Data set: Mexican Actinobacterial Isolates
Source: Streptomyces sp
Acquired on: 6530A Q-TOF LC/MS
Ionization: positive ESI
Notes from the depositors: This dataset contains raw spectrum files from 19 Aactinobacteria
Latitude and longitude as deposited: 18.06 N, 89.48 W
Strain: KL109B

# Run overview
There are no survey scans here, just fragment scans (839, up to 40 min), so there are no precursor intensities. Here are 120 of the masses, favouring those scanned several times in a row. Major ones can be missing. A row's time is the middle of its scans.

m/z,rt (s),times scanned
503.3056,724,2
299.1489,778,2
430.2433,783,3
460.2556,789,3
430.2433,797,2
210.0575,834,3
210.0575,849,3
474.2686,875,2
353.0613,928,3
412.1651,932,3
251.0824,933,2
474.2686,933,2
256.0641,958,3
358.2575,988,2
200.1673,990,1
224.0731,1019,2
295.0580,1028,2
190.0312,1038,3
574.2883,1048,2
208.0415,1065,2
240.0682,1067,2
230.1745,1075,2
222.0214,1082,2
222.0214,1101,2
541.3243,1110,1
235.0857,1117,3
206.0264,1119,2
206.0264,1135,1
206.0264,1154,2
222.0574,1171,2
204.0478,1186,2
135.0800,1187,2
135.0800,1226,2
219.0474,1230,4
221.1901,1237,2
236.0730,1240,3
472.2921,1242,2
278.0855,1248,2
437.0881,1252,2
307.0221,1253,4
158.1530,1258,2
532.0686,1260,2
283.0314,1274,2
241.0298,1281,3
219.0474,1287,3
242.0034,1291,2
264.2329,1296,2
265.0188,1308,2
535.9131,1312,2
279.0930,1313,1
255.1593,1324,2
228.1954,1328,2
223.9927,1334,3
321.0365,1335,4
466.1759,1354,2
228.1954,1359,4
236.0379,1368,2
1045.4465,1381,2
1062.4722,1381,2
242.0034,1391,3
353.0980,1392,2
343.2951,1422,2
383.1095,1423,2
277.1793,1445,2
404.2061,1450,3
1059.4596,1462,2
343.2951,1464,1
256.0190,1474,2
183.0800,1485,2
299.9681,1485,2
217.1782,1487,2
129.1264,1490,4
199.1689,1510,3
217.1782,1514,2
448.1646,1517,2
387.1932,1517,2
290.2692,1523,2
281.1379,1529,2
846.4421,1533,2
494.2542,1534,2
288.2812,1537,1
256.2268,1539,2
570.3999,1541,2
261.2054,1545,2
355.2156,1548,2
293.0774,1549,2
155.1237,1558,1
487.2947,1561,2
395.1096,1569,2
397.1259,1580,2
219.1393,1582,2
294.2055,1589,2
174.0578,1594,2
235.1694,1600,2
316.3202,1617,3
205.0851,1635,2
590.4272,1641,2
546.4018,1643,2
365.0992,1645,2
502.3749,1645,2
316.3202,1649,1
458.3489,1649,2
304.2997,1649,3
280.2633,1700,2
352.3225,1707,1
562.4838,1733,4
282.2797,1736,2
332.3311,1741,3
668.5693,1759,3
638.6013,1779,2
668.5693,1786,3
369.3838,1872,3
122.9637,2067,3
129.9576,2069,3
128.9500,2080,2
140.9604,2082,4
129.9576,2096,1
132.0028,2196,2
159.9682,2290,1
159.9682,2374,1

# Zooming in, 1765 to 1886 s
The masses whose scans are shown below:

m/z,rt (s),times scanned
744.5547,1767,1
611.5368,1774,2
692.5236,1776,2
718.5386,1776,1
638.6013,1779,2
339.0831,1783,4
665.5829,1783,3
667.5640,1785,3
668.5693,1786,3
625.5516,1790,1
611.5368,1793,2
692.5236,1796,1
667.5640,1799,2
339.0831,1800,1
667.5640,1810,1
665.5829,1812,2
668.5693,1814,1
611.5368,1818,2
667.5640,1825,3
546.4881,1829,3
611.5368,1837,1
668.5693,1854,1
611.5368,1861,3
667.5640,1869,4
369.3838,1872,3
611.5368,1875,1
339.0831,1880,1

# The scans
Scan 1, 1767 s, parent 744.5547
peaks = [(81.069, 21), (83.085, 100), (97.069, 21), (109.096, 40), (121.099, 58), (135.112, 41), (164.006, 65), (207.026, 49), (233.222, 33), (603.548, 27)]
Likely the lipid PE 36:2 (C41H78NO8P, [M+H]+).

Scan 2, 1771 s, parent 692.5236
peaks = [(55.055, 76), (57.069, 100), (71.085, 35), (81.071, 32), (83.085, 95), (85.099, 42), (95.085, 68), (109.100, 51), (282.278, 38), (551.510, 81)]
[M+H]+ of PE 32:0, C37H74NO8P (rule-based lipid annotation). Sum composition; the individual chains are not resolved.
Annotated peaks:
55.055 = C4H7+
57.069 = C4H9+
71.085 = C5H11+
81.071 = C6H9+
83.085 = C6H11+
95.085 = C7H11+
109.100 = C8H13+
282.278 = C18H36NO+

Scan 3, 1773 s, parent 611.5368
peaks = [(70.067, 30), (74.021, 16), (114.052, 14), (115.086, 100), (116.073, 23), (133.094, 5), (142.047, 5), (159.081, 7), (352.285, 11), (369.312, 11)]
Likely formula C36H70N2O5 ([M+H]+, ion C36H71N2O5+). Likely class: Carboxylic acids and derivatives.
Structure candidates for C36H70N2O5 [M+H]+, most likely first:
CCCCCCCCCCCCCCCC(=O)OC(CCCCCCC)CCCCCCC(=O)NC(CCCN)C(=O)O (9%)
CCCCCCCCCCCCCCCC(=O)OC(CCCCCCCCCCCC)CC(=O)NC(CCCN)C(=O)O (in silico) (6%)
none of these (85%)
Annotated peaks:
70.067 = C4H8N+
115.086 = C5H11N2O+
159.081 = C11H11O+
352.285 = C21H38NO3+
369.312 = C21H41N2O3+

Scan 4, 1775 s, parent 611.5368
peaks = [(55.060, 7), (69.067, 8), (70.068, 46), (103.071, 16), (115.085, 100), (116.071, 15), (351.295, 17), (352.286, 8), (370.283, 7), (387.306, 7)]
Likely formula C36H70N2O5 ([M+H]+, ion C36H71N2O5+). Likely class: Carboxylic acids and derivatives.
Structure candidates for C36H70N2O5 [M+H]+, most likely first:
CCCCCCCCCCCCCC(CC(=O)NC(CCCN)C(=O)O)OC(=O)CCCCCCCCCCCC(C)C (in silico) (8%)
CC(C)CCCCCCCCCCCC(=O)OC(CCCCCCCCCCC(C)C)CC(=O)NC(CCCN)C(=O)O (in silico) (3%)
none of these (89%)
Annotated peaks:
115.085 = C5H11N2O+
116.071 = C5H10NO2+
352.286 = C21H38NO3+
387.306 = C22H43O5+

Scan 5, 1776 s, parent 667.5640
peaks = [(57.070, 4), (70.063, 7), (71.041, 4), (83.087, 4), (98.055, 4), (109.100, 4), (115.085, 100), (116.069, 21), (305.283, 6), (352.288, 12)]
Ion formula probably C39H75N2O6+. Likely class: Carboxylic acids and derivatives.
Annotated peaks:
57.070 = C4H9+
83.087 = C6H11+
115.085 = C5H11N2O+
116.069 = C5H10NO2+
305.283 = C21H37O+

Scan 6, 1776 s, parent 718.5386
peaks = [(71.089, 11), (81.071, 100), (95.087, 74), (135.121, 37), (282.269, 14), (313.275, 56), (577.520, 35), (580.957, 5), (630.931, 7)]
[M+H]+ of PE 34:1, C39H76NO8P (rule-based lipid annotation).
Annotated peaks:
81.071 = C6H9+
95.087 = C7H11+
313.275 = C19H37O3+
577.520 = C37H69O4+ (loss of C2H8NO4P)

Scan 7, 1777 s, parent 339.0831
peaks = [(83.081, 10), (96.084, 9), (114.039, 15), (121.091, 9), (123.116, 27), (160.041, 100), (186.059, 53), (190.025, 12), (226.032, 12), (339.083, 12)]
Tentatively Pyochelin Methyl Ester, COC(=O)C1CSC(C2CSC(c3ccccc3O)=N2)N1C or a related isomer (C15H18N2O3S2, [M+H]+).
Structure candidates for C15H18N2O3S2 [M+H]+, most likely first:
Pyochelin Methyl Ester, COC(=O)C1CSC(C2CSC(c3ccccc3O)=N2)N1C (21%)
Thiazostatin B, CN1C(C2CSC(c3ccccc3O)=N2)SCC1(C)C(=O)O (21%)
none of these (58%)
Annotated peaks:
114.039 = C5H8NS+
123.116 = C9H15+
160.041 = C6H10NO2S+ (loss of C9H9NOS)
186.059 = C8H12NO2S+ (loss of C7H7NOS)
226.032 = C13H8NOS+
339.083 = precursor

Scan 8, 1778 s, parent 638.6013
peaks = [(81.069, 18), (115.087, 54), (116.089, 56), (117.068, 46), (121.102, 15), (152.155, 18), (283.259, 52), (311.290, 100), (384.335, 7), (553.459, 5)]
Low-mass fragments fit 121.102 C9H13+, 115.087 C5H11N2O+. No confident formula. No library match.

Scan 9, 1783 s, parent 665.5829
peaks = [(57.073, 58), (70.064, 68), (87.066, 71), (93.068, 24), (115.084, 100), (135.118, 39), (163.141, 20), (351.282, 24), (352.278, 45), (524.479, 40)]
The ion is C40H77N2O5+. This scan alone may not settle the call.

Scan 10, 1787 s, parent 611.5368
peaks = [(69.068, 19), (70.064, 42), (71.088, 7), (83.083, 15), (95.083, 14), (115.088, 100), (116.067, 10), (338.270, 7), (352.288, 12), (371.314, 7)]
Likely formula C36H70N2O5 ([M+H]+, ion C36H71N2O5+). Likely class: Carboxylic acids and derivatives.
Structure candidates for C36H70N2O5 [M+H]+, most likely first:
CCCCCCCCCCCCCCCC(=O)OC(CCCCCCC)CCCCCCC(=O)NC(CCCN)C(=O)O (9%)
CCCCCCCCCCCCCCCC(=O)OC(CCCCCCCCCCCC)CC(=O)NC(CCCN)C(=O)O (in silico) (6%)
none of these (85%)
Annotated peaks:
69.068 = C5H9+
70.064 = C4H8N+
115.088 = C5H11N2O+
338.270 = C20H36NO3+
352.288 = C21H38NO3+
371.314 = C22H43O4+

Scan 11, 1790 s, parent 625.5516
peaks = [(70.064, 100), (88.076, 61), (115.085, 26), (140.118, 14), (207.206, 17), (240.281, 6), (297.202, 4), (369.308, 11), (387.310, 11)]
Likely formula C37H72N2O5 ([M+H]+, ion C37H73N2O5+). Likely class: Carboxylic acids and derivatives. This scan alone may not settle the call.
Structure candidates for C37H72N2O5 [M+H]+, most likely first:
Ornithine-containing lipid, CC(C)CCCCCCCCCCCC(=O)OC(CCCCCCCCCCCC(C)C)CC(=O)NC(CCCN)C(=O)O (12%)
5-amino-2-(9-decanoyloxydocosanoylamino)pentanoic acid, CCCCCCCCCCCCCC(CCCCCCCC(=O)NC(CCCN)C(=O)O)OC(=O)CCCCCCCCC (3%)
CCCCCCCCCCCCCCCC(=O)OC(CCCCCCCC)CCCCCCC(=O)NC(CCCN)C(=O)O (3%)
none of these (82%)
Annotated peaks:
70.064 = C4H8N+
88.076 = C4H10NO+
115.085 = C5H11N2O+
297.202 = C17H29O4+
369.308 = C21H41N2O3+
387.310 = C22H43O5+

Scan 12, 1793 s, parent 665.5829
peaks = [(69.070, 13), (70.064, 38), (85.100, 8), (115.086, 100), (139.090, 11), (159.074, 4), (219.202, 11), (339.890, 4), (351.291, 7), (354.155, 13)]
Tentatively CCCCCCCCCC=CCCCCCCCCCC(=O)OC(CCCCCC)CCCCCCC(=O)NC(CCCN)C(=O)O or a related isomer (C40H76N2O5, [M+H]+). Likely class: Carboxylic acids and derivatives.
Annotated peaks:
69.070 = C5H9+
70.064 = C4H8N+
85.100 = C6H13+
115.086 = C5H11N2O+
351.291 = C22H39O3+

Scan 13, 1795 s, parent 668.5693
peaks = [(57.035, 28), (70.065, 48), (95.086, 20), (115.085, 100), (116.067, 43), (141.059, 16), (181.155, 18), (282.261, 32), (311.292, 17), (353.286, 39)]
Likely formula C39H74N2O6 ([M+H]+, ion C39H75N2O6+). Likely class: Carboxylic acids and derivatives. What was isolated is the M+1 isotope of that ion.

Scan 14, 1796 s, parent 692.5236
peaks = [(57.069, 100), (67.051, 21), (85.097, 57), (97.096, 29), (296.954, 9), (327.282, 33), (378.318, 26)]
Ion formula probably C37H75NO8P+.
Annotated peaks:
57.069 = C4H9+

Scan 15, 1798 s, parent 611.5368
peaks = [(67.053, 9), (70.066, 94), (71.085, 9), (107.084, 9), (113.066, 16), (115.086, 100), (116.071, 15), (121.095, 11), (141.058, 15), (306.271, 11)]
Ion formula probably C36H71N2O5+.
Annotated peaks:
67.053 = C5H7+
70.066 = C4H8N+
71.085 = C5H11+
107.084 = C8H11+
115.086 = C5H11N2O+
116.071 = C5H10NO2+
121.095 = C4H13N2O2+

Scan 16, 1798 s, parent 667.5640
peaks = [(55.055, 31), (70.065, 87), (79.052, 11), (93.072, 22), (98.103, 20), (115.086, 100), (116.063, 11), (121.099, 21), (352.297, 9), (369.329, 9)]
Likely formula C39H74N2O6 ([M+H]+, ion C39H75N2O6+). Likely class: Carboxylic acids and derivatives. This scan alone may not settle the call.
Annotated peaks:
55.055 = C4H7+
70.065 = C4H8N+
79.052 = C6H7+
115.086 = C5H11N2O+
121.099 = C9H13+

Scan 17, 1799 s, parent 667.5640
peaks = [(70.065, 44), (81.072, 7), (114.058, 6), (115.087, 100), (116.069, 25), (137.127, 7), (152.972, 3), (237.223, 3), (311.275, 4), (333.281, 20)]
Ion formula probably C39H75N2O6+. Likely class: Carboxylic acids and derivatives.
Annotated peaks:
70.065 = C4H8N+
115.087 = C5H11N2O+
116.069 = C5H10NO2+
333.281 = C22H37O2+

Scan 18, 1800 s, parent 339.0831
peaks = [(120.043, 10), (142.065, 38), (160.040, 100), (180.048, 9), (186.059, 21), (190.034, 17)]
Candidate ion formulas, none certain: C14H15N2O8+ 0.47. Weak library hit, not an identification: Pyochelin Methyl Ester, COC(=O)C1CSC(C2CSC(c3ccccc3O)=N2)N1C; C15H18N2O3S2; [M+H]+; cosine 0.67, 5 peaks.

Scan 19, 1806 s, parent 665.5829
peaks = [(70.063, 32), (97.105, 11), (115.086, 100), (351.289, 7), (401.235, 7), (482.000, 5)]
Tentatively CCCCCCCCCC=CCCCCCCCCCC(=O)OC(CCCCCC)CCCCCCC(=O)NC(CCCN)C(=O)O or a related isomer (C40H76N2O5, [M+H]+). Likely class: Carboxylic acids and derivatives.
Annotated peaks:
70.063 = C4H8N+
115.086 = C5H11N2O+

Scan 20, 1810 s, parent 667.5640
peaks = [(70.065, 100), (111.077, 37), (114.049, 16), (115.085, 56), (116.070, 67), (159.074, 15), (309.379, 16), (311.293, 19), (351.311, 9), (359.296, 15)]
Likely formula C39H74N2O6 ([M+H]+, ion C39H75N2O6+). Likely class: Carboxylic acids and derivatives. This scan alone may not settle the call.
Annotated peaks:
70.065 = C4H8N+
115.085 = C5H11N2O+
116.070 = C5H10NO2+
311.293 = C20H39O2+
359.296 = C24H39O2+

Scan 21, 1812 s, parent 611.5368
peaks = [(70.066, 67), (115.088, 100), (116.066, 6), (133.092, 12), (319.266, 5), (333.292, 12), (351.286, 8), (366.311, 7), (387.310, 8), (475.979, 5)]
Ion formula probably C36H71N2O5+. Some main peaks are unassigned, so the spectrum may be mixed.

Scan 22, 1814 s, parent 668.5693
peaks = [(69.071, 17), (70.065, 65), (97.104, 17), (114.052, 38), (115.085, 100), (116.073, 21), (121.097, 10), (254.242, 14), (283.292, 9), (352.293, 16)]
Low-mass fragments fit 115.085 C5H11N2O+, 70.065 C4H8N+, 69.071 C5H9+. Possible markers: 70.065 (proline immonium). No confident formula. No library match.

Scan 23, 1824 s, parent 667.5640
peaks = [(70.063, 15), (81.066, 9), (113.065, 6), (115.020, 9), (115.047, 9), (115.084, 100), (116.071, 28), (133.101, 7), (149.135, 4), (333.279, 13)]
Low-mass fragments fit 116.071 C5H10NO2+, 70.063 C4H8N+. Possible markers: 70.063 (proline immonium). No confident formula. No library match.

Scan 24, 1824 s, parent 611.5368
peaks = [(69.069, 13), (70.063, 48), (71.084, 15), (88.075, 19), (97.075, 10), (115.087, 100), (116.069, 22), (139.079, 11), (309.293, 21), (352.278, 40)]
Ion formula probably C36H71N2O5+. Likely class: Carboxylic acids and derivatives.
Structure candidates for C36H70N2O5 [M+H]+, most likely first:
5-amino-2-(9-decanoyloxyhenicosanoylamino)pentanoic acid, CCCCCCCCCCCCC(CCCCCCCC(=O)NC(CCCN)C(=O)O)OC(=O)CCCCCCCCC (17%)
5-amino-2-(9-undecanoyloxyicosanoylamino)pentanoic acid, CCCCCCCCCCCC(CCCCCCCC(=O)NC(CCCN)C(=O)O)OC(=O)CCCCCCCCCC (8%)
5-amino-2-(9-dodecanoyloxynonadecanoylamino)pentanoic acid, CCCCCCCCCCCC(=O)OC(CCCCCCCCCC)CCCCCCCC(=O)NC(CCCN)C(=O)O (8%)
5-amino-2-(7-henicosanoyloxydecanoylamino)pentanoic acid, CCCCCCCCCCCCCCCCCCCCC(=O)OC(CCC)CCCCCC(=O)NC(CCCN)C(=O)O (5%)
5-amino-2-(9-tridecanoyloxyoctadecanoylamino)pentanoic acid, CCCCCCCCCCCCC(=O)OC(CCCCCCCCC)CCCCCCCC(=O)NC(CCCN)C(=O)O (3%)
none of these (59%)
Annotated peaks:
69.069 = C5H9+
71.084 = C5H11+
88.075 = C4H10NO+
97.075 = C5H9N2+
115.087 = C5H11N2O+
116.069 = C5H10NO2+
309.293 = C19H37N2O+

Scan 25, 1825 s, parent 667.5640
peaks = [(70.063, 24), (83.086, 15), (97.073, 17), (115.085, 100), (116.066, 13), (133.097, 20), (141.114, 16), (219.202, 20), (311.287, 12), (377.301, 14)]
Low-mass fragments fit 115.085 C5H11N2O+, 83.086 C6H11+. No confident formula. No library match.

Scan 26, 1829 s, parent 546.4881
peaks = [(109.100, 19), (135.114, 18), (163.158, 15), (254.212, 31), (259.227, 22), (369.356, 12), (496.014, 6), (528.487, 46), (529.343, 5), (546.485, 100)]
Ion formula probably C35H64NO3+.

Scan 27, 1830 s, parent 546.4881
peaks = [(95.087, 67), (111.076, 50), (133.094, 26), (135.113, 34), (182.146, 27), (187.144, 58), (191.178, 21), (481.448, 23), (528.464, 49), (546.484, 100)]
No confident formula. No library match.

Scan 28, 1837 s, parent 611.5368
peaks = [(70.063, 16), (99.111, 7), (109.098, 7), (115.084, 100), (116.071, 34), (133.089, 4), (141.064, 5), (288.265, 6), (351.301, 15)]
Ion formula probably C36H71N2O5+. This scan alone may not settle the call.

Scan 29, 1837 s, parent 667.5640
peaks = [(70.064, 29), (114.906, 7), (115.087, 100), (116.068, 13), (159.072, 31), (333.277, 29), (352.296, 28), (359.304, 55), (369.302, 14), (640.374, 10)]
Low-mass fragments fit 115.087 C5H11N2O+, 70.064 C4H8N+. Possible markers: 70.064 (proline immonium). No confident formula. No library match.

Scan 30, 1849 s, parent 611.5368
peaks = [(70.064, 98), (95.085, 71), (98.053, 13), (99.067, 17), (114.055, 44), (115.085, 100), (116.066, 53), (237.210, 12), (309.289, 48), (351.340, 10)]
Tentatively 5-amino-2-(9-decanoyloxyhenicosanoylamino)pentanoic acid, CCCCCCCCCCCCC(CCCCCCCC(=O)NC(CCCN)C(=O)O)OC(=O)CCCCCCCCC or a related isomer (C36H70N2O5, [M+H]+). Likely class: Carboxylic acids and derivatives.
Structure candidates for C36H70N2O5 [M+H]+, most likely first:
5-amino-2-(9-decanoyloxyhenicosanoylamino)pentanoic acid, CCCCCCCCCCCCC(CCCCCCCC(=O)NC(CCCN)C(=O)O)OC(=O)CCCCCCCCC (30%)
5-amino-2-(7-henicosanoyloxydecanoylamino)pentanoic acid, CCCCCCCCCCCCCCCCCCCCC(=O)OC(CCC)CCCCCC(=O)NC(CCCN)C(=O)O (12%)
5-amino-2-(9-undecanoyloxyicosanoylamino)pentanoic acid, CCCCCCCCCCCC(CCCCCCCC(=O)NC(CCCN)C(=O)O)OC(=O)CCCCCCCCCC (9%)
CCCCCCCCCCCCCCCC(=O)OC(CCCCCCC)CCCCCCC(=O)NC(CCCN)C(=O)O (4%)
CCCCCCCCCCCCCCCCC(=O)OC(CCCCCC)CCCCCCC(=O)NC(CCCN)C(=O)O (4%)
none of these (41%)
Annotated peaks:
70.064 = C4H8N+
95.085 = C7H11+
114.055 = C5H8NO2+
115.085 = C5H11N2O+
309.289 = C19H37N2O+
351.340 = C22H43N2O+

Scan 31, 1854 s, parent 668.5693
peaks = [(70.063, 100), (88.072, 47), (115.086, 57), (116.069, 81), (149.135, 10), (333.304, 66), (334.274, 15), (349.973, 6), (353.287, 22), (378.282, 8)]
Low-mass fragments fit 116.069 C5H10NO2+, 115.086 C5H11N2O+, 70.063 C4H8N+. Possible markers: 70.063 (proline immonium). No confident formula. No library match.

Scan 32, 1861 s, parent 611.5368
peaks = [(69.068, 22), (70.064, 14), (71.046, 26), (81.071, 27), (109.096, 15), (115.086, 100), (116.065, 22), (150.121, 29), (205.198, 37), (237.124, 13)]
Likely formula C36H70N2O5 ([M+H]+, ion C36H71N2O5+). Likely class: Carboxylic acids and derivatives.
Structure candidates for C36H70N2O5 [M+H]+, most likely first:
5-amino-2-(9-decanoyloxyhenicosanoylamino)pentanoic acid, CCCCCCCCCCCCC(CCCCCCCC(=O)NC(CCCN)C(=O)O)OC(=O)CCCCCCCCC (12%)
5-amino-2-(9-undecanoyloxyicosanoylamino)pentanoic acid, CCCCCCCCCCCC(CCCCCCCC(=O)NC(CCCN)C(=O)O)OC(=O)CCCCCCCCCC (9%)
CCCCCCCCCCCCCCCC(=O)OC(CCCCCCC)CCCCCCC(=O)NC(CCCN)C(=O)O (8%)
5-amino-2-(7-henicosanoyloxydecanoylamino)pentanoic acid, CCCCCCCCCCCCCCCCCCCCC(=O)OC(CCC)CCCCCC(=O)NC(CCCN)C(=O)O (6%)
5-amino-2-(9-dodecanoyloxynonadecanoylamino)pentanoic acid, CCCCCCCCCCCC(=O)OC(CCCCCCCCCC)CCCCCCCC(=O)NC(CCCN)C(=O)O (5%)
none of these (60%)
Annotated peaks:
70.064 = C4H8N+
81.071 = C6H9+
115.086 = C5H11N2O+
237.124 = C12H17N2O3+

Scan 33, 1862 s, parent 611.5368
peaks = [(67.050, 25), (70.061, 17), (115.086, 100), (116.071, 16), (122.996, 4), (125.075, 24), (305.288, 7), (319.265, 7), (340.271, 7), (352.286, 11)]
Likely NAOrn 15:0/16:0, CCCCCCCCCCCCCCC(=O)OC(CCCCCCCC)CCCCCCC(=O)NC(CCCN)C(=O)O or a close isomer (C36H70N2O5, [M+H]+). Likely class: Carboxylic acids and derivatives.
Annotated peaks:
115.086 = C5H11N2O+
116.071 = C5H10NO2+
319.265 = C21H35O2+
352.286 = C21H38NO3+

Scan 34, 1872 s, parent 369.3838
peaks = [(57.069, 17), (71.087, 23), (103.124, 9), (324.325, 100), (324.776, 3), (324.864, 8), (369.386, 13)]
Tentatively Stearamidopropyl dimethylamine, CCCCCCCCCCCCCCCCCC(=O)NCCCN(C)C or a related isomer (C23H48N2O, [M+H]+). Likely class: Fatty Acyls.
Structure candidates for C23H48N2O [M+H]+, most likely first:
Stearamidopropyl dimethylamine, CCCCCCCCCCCCCCCCCC(=O)NCCCN(C)C (46%)
none of these (54%)
Annotated peaks:
57.069 = C4H9+
71.087 = C5H11+
103.124 = C5H15N2+
324.325 = C21H42NO+ (loss of C2H7N)
369.386 = precursor

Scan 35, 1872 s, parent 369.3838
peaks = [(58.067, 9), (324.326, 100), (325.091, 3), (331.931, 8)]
Likely formula C23H48N2O ([M+H]+, ion C23H49N2O+).
Structure candidates for C23H48N2O [M+H]+, most likely first:
Stearamidopropyl dimethylamine, CCCCCCCCCCCCCCCCCC(=O)NCCCN(C)C (30%)
N-[3-(dimethylamino)propyl]-16-methylheptadecanamide, CC(C)CCCCCCCCCCCCCCC(=O)NCCCN(C)C (15%)
N-[1-(dimethylamino)propan-2-yl]octadecanamide, CCCCCCCCCCCCCCCCCC(=O)NC(C)CN(C)C (7%)
none of these (48%)
Annotated peaks:
58.067 = C3H8N+
324.326 = C21H42NO+ (loss of C2H7N)

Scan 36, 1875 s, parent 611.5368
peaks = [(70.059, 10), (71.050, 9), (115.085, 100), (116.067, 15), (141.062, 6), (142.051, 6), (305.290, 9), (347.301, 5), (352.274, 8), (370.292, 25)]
Likely formula C36H70N2O5 ([M+H]+, ion C36H71N2O5+). Likely class: Carboxylic acids and derivatives. This scan alone may not settle the call.
Structure candidates for C36H70N2O5 [M+H]+, most likely first:
CCCCCCCCCCCCCCCC(=O)OC(CCCCCCC)CCCCCCC(=O)NC(CCCN)C(=O)O (8%)
CCCCCCCCCCCCCCCC(=O)OC(CCCCCCCCCCCC)CC(=O)NC(CCCN)C(=O)O (in silico) (6%)
none of these (86%)
Annotated peaks:
71.050 = C4H7O+
115.085 = C5H11N2O+
142.051 = C6H8NO3+
370.292 = C21H40NO4+

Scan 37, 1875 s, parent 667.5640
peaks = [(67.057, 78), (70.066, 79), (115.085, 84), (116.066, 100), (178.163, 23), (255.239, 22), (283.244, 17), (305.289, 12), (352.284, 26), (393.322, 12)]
Low-mass fragments fit 115.085 C5H11N2O+, 70.066 C4H8N+. Possible markers: 70.066 (proline immonium). No confident formula. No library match.

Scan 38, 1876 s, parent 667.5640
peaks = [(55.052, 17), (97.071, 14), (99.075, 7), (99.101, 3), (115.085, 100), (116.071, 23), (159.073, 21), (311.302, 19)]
Low-mass fragments fit 116.071 C5H10NO2+, 115.085 C5H11N2O+. No confident formula. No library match.

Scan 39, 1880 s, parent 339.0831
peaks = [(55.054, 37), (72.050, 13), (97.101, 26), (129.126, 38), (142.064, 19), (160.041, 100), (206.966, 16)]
[M+H]+ of C15H18N2O3S2; best candidate, uncertain: Thiazostatin B, CN1C(C2CSC(c3ccccc3O)=N2)SCC1(C)C(=O)O.
Structure candidates for C15H18N2O3S2 [M+H]+, most likely first:
Thiazostatin B, CN1C(C2CSC(c3ccccc3O)=N2)SCC1(C)C(=O)O (58%)
none of these (42%)
Annotated peaks:
55.054 = C4H7+
97.101 = C7H13+
142.064 = C10H8N+ (loss of C5H11NO3S2)
160.041 = C6H10NO2S+ (loss of C9H9NOS)

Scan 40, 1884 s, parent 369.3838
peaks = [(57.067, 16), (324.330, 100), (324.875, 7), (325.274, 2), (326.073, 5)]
The ion is C23H49N2O+. This scan alone may not settle the call. Some main peaks are unassigned, so the spectrum may be mixed.

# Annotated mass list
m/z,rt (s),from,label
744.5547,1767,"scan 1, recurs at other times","likely PE 36:2, C41H78NO8P [M+H]+ (perhaps background, or a peak's tail)"
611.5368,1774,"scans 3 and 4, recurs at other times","probably C36H70N2O5 [M+H]+ (perhaps background, or a peak's tail)"
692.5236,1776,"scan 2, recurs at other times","PE 32:0, C37H74NO8P [M+H]+ (perhaps background, or a peak's tail)"
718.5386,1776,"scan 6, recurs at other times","PE 34:1, C39H76NO8P [M+H]+ (perhaps background, or a peak's tail)"
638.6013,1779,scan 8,unassigned
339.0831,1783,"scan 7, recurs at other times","tentatively Pyochelin Methyl Ester or an isomer, C15H18N2O3S2 [M+H]+ (perhaps background, or a peak's tail)"
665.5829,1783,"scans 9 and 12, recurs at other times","tentatively CCCCCCCCCC=CCCCCCCCCCC(=O)OC(CCCCCC)CCCCCCC(=O)NC(CCCN)C(=O)O or an isomer, C40H76N2O5 [M+H]+ (perhaps background, or a peak's tail)"
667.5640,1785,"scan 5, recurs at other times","tentatively C39H75N2O6+ (perhaps background, or a peak's tail)"
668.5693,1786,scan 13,perhaps an isotope peak of C39H75N2O6+
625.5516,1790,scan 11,probably C37H72N2O5 [M+H]+
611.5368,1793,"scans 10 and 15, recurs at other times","probably C36H70N2O5 [M+H]+ (perhaps background, or a peak's tail)"
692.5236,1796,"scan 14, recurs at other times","tentatively C37H75NO8P+ (perhaps background, or a peak's tail)"
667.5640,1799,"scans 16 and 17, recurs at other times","probably C39H74N2O6 [M+H]+ (perhaps background, or a peak's tail)"
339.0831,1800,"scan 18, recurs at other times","unassigned (perhaps background, or a peak's tail)"
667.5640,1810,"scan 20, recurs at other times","probably C39H74N2O6 [M+H]+ (perhaps background, or a peak's tail)"
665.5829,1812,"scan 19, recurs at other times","tentatively CCCCCCCCCC=CCCCCCCCCCC(=O)OC(CCCCCC)CCCCCCC(=O)NC(CCCN)C(=O)O or an isomer, C40H76N2O5 [M+H]+ (perhaps background, or a peak's tail)"
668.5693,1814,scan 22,unassigned
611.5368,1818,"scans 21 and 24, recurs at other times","tentatively C36H71N2O5+ (the spectrum may be mixed) (perhaps background, or a peak's tail)"
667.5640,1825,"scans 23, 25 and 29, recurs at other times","unassigned (perhaps background, or a peak's tail)"
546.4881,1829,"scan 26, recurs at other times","tentatively C35H64NO3+ (perhaps background, or a peak's tail)"
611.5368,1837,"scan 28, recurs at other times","tentatively C36H71N2O5+ (perhaps background, or a peak's tail)"
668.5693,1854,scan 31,unassigned
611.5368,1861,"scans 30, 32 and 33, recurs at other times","likely NAOrn 15:0/16:0 or an isomer, C36H70N2O5 [M+H]+ (perhaps background, or a peak's tail)"
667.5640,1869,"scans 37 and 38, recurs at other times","unassigned (perhaps background, or a peak's tail)"
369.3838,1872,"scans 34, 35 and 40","tentatively Stearamidopropyl dimethylamine or an isomer, C23H48N2O [M+H]+, usually a lab contaminant"
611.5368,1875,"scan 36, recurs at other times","probably C36H70N2O5 [M+H]+ (perhaps background, or a peak's tail)"
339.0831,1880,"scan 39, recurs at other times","tentatively Thiazostatin B, C15H18N2O3S2 [M+H]+ (perhaps background, or a peak's tail)"